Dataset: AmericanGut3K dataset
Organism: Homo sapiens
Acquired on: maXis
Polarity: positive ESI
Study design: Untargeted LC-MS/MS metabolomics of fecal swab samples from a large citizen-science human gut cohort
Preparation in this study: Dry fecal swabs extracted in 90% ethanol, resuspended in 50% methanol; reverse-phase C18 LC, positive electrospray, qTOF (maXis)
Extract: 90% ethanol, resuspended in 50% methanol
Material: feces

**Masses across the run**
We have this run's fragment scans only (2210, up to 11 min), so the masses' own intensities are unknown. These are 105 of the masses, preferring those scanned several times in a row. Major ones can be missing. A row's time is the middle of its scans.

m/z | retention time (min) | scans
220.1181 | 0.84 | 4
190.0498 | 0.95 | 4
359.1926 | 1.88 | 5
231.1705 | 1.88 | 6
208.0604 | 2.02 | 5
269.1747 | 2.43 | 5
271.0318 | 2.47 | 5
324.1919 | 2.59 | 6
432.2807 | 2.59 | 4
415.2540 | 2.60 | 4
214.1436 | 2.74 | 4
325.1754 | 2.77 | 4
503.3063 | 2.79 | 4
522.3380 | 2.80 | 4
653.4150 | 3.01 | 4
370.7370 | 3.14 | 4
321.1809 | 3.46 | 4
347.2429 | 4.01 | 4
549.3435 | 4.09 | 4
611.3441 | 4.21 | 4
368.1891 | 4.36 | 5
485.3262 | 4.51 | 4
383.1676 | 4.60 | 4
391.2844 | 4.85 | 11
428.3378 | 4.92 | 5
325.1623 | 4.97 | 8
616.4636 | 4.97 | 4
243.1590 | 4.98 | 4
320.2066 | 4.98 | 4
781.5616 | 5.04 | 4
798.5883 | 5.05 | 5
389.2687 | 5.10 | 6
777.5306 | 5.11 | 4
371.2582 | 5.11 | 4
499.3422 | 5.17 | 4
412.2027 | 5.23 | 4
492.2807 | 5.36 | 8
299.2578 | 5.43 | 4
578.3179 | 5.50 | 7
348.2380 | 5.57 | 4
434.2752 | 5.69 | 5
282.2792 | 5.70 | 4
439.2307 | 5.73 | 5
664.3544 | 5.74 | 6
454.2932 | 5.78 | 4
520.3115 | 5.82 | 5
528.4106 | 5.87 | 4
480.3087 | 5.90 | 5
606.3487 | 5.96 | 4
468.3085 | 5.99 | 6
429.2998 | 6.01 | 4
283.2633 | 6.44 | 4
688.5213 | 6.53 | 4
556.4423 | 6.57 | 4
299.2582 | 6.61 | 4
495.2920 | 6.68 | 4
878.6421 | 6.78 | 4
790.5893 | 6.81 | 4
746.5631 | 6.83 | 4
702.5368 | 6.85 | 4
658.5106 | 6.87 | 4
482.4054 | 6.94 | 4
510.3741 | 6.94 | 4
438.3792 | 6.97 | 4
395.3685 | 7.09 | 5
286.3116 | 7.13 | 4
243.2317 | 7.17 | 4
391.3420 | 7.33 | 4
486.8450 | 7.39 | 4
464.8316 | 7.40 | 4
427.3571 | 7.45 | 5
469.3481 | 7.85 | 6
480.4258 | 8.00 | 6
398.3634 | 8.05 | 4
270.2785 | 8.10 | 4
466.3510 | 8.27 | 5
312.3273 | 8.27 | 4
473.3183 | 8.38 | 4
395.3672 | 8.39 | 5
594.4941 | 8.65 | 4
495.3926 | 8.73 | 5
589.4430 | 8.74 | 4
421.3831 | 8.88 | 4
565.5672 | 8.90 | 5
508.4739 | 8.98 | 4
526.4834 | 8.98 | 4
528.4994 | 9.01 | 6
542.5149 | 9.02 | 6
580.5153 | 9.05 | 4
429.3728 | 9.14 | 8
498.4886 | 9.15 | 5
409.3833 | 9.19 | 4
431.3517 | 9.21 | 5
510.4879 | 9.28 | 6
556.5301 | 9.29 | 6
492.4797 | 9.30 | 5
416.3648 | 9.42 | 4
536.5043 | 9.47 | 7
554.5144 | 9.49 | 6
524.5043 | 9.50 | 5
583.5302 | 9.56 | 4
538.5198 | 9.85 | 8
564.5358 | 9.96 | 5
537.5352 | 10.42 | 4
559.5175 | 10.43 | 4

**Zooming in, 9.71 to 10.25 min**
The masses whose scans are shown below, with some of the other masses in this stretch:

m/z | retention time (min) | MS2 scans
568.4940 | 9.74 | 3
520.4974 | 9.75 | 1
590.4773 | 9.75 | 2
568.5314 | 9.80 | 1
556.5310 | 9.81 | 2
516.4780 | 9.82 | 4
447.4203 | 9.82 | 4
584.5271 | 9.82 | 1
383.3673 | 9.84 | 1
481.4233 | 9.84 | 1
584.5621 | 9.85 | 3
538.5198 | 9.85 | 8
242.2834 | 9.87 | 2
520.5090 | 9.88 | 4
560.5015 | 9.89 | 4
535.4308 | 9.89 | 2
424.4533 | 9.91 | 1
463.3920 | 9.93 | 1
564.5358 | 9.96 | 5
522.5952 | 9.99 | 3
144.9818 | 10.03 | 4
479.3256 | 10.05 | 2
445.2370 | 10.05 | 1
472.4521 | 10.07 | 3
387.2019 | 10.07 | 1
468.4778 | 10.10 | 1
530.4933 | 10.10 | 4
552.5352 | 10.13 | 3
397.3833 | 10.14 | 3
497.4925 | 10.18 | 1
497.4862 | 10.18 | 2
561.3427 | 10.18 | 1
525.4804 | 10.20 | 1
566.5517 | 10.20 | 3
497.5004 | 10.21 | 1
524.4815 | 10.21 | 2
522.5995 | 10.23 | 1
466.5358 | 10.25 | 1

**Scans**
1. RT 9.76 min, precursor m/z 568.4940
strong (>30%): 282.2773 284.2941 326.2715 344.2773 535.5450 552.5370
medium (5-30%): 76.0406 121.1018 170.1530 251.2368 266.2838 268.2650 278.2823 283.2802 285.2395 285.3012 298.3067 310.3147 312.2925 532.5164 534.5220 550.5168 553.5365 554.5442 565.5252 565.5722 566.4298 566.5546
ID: Best ion formula, uncertain: C34H66NO5+.

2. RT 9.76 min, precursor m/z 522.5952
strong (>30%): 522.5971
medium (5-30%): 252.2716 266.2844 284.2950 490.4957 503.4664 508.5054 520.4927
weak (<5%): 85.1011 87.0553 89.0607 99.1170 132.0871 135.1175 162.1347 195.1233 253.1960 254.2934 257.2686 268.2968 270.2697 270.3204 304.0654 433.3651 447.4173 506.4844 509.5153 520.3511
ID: Best ion formula, uncertain: C36H76N+. A better scan would help confirm this.

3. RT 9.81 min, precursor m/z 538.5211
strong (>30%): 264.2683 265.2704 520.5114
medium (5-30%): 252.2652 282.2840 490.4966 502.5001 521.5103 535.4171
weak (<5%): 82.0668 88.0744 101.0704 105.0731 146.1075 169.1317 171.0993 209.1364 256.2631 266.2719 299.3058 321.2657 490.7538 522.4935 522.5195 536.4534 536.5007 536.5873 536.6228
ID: The ion is C34H68NO3+. A better scan would help confirm this.

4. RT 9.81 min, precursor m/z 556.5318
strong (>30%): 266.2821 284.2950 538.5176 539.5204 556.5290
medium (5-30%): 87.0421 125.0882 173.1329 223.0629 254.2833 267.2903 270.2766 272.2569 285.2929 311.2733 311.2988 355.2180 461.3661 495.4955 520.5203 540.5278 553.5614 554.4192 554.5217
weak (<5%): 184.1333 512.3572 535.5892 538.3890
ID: Ion C34H70NO4+, likely [M+H]+ of C34H69NO4; structure open. A better scan would help confirm this. (p = 0.81).
Annotated peaks: 173.1329: C13H17+; 184.1333: C10H18NO2+; 254.2833: C17H36N+; 272.2569: C16H34NO2+; 284.2950: C18H38NO+; 538.5176: C34H68NO3+ loss of H2O; 556.5290: C34H70NO4+ precursor

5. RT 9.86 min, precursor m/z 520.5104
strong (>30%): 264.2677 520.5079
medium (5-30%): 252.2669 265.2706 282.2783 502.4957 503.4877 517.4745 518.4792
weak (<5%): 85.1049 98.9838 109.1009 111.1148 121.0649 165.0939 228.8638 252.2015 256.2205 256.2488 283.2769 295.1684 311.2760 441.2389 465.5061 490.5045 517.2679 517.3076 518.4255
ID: The ion is C34H66NO2+. (p = 0.97). Likely class: Sphingolipids. A better scan would help confirm this.
Annotated peaks: 264.2677: C18H34N+; 282.2783: C18H36NO+; 502.4957: C34H64NO+ loss of H2O; 520.5079: C34H66NO2+ precursor

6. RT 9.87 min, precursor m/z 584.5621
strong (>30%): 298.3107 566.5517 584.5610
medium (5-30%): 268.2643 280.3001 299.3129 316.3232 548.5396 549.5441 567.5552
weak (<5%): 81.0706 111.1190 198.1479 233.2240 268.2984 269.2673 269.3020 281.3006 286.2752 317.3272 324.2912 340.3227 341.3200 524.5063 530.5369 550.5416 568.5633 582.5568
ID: The ion is C36H74NO4+.

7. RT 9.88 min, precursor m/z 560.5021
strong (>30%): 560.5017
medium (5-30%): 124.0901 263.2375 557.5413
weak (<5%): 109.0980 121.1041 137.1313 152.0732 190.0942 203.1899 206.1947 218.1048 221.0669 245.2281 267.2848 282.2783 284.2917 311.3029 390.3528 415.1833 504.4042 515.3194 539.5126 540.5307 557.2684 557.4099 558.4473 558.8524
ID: Best ion formula, uncertain: C36H66NO3+. A better scan would help confirm this.

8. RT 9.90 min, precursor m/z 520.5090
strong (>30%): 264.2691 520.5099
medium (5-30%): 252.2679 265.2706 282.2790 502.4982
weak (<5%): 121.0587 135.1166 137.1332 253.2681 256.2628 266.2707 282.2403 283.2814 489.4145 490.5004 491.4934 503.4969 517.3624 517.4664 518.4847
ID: The ion is C34H66NO2+.

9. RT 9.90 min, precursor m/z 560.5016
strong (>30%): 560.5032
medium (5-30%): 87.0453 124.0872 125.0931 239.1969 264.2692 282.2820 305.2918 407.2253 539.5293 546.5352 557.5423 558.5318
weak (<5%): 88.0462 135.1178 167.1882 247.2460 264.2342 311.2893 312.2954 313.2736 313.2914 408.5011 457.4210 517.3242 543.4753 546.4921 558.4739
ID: The ion is C36H66NO3+. A better scan would help confirm this.

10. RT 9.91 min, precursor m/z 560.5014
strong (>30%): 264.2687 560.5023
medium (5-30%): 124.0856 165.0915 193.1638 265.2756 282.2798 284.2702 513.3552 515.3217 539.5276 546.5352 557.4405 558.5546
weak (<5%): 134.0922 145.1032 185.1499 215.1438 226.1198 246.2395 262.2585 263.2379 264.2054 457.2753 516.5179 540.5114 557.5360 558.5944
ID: The ion is C36H66NO3+. A better scan would help confirm this.

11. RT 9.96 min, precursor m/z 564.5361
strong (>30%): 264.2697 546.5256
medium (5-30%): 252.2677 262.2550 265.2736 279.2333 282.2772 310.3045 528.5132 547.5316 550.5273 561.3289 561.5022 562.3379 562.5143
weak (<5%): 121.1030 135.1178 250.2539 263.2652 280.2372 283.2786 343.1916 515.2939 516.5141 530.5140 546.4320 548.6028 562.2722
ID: The ion is C36H70NO3+.

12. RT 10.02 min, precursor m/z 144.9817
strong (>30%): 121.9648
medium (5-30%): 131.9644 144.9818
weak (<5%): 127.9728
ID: Best ion formula, uncertain: C2H7ClO3P+. Some main peaks are unassigned, so the spectrum may be mixed.

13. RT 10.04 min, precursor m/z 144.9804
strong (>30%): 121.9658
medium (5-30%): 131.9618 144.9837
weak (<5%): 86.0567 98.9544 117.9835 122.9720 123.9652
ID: Likely inorganic or metal-containing ion. (p = 0.80)

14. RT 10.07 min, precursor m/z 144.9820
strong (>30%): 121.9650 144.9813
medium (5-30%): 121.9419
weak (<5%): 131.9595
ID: Best ion formula, uncertain: C2H7ClO3P+. A better scan would help confirm this. Some main peaks are unassigned, so the spectrum may be mixed.

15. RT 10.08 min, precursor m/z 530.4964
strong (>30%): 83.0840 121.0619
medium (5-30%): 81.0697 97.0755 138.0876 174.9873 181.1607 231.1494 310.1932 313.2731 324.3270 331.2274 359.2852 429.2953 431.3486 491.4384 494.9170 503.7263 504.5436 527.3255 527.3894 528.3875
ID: Low-mass fragments fit 97.0755 C5H9N2+, 81.0697 C6H9+.

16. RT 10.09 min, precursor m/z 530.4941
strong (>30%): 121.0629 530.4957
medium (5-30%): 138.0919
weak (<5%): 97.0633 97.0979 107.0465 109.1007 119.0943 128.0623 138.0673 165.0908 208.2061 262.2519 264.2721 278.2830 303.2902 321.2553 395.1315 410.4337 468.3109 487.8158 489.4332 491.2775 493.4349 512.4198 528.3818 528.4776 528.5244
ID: Low-mass fragments fit 165.0908 C10H13O2+, 109.1007 C8H13+.

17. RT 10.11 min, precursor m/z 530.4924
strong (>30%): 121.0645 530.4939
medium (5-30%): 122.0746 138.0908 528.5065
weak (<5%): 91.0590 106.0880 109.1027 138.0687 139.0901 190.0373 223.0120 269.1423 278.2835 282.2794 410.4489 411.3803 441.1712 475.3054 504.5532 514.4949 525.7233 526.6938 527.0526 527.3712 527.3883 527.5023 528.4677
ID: [M+H]+ of C35H63NO2; a weak lead is N-[2-(4-hydroxyphenyl)ethyl]heptacosanamide, CCCCCCCCCCCCCCCCCCCCCCCCCCC(=O)NCCc1ccc(O)cc1 or something close to it. (p = 0.69). Likely class: Phenols.
Annotated peaks: 121.0645: C8H9O+; 138.0908: C8H12NO+; 282.2794: C18H36NO+; 530.4939: C35H64NO2+ precursor
Ranked candidates for C35H63NO2 [M+H]+: N-[2-(4-hydroxyphenyl)ethyl]heptacosanamide, CCCCCCCCCCCCCCCCCCCCCCCCCCC(=O)NCCc1ccc(O)cc1 (0.21); none of these (0.79)

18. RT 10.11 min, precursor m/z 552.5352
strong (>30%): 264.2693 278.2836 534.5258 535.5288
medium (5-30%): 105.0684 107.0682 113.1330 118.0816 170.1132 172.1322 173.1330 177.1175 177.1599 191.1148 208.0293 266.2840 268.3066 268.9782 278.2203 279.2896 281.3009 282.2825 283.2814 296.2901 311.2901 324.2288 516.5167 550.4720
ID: The ion is C35H70NO3+. A better scan would help confirm this.

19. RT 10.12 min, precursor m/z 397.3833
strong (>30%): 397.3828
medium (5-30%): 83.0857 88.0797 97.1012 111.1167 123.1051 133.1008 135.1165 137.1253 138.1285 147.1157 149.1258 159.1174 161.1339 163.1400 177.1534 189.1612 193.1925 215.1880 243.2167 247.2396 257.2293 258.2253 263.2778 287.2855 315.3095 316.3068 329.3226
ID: Best ion formula, uncertain: C29H49+.

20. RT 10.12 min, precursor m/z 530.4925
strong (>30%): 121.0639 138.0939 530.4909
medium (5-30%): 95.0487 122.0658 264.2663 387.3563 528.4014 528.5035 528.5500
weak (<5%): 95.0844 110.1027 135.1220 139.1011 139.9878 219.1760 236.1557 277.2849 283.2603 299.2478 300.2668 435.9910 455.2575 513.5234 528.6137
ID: The ion is C35H64NO2+. (p = 0.95). Likely class: Phenols. A better scan would help confirm this.
Annotated peaks: 95.0487: C6H7O+; 95.0844: C7H11+; 121.0639: C8H9O+; 300.2668: C21H34N+; 530.4909: C35H64NO2+ precursor

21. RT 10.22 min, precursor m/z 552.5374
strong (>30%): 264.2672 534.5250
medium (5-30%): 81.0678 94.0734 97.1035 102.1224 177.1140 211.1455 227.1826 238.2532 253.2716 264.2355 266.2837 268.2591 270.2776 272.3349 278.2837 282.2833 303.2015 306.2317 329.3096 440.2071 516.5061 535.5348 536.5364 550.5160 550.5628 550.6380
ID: The ion is C35H70NO3+.

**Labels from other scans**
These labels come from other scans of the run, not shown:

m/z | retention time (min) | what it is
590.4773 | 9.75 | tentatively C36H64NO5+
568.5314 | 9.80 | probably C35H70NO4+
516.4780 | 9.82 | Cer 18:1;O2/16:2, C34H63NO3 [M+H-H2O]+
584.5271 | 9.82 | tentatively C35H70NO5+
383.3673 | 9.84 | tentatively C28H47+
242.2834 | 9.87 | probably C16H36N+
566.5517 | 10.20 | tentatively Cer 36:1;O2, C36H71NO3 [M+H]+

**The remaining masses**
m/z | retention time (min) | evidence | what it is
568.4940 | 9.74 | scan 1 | tentatively C34H66NO5+
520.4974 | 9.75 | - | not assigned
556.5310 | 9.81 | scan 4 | probably C34H69NO4 [M+H]+
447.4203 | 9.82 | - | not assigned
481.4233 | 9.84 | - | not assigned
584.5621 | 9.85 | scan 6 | probably C36H74NO4+
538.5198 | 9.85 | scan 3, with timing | probably [M+H-H2O]+ of the molecule that gives 556.5310 (C34H69NO4)
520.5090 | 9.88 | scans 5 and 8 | probably C34H66NO2+
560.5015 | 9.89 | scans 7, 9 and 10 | tentatively C36H66NO3+
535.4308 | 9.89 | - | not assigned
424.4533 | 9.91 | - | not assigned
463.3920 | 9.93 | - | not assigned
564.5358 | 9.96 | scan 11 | probably C36H70NO3+
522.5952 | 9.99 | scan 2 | tentatively C36H76N+
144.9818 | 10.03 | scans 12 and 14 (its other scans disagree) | tentatively C2H7ClO3P+ (the spectrum may be mixed)
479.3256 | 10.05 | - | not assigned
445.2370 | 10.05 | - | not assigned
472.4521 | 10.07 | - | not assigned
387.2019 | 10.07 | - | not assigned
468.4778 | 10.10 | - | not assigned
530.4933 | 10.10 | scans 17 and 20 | tentatively N-[2-(4-hydroxyphenyl)ethyl]heptacosanamide or an isomer, C35H63NO2 [M+H]+
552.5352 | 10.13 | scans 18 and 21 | probably C35H70NO3+
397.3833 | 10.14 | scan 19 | tentatively C29H49+
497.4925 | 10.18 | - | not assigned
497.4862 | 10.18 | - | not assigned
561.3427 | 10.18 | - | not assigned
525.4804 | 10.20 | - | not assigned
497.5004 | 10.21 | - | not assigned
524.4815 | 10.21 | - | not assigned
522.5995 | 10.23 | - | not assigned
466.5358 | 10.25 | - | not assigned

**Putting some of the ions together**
- At 9.81 min, 2 masses probably come from one molecule, C34H69NO4: 556.5310 [M+H]+ and 538.5198 [M+H-H2O]+.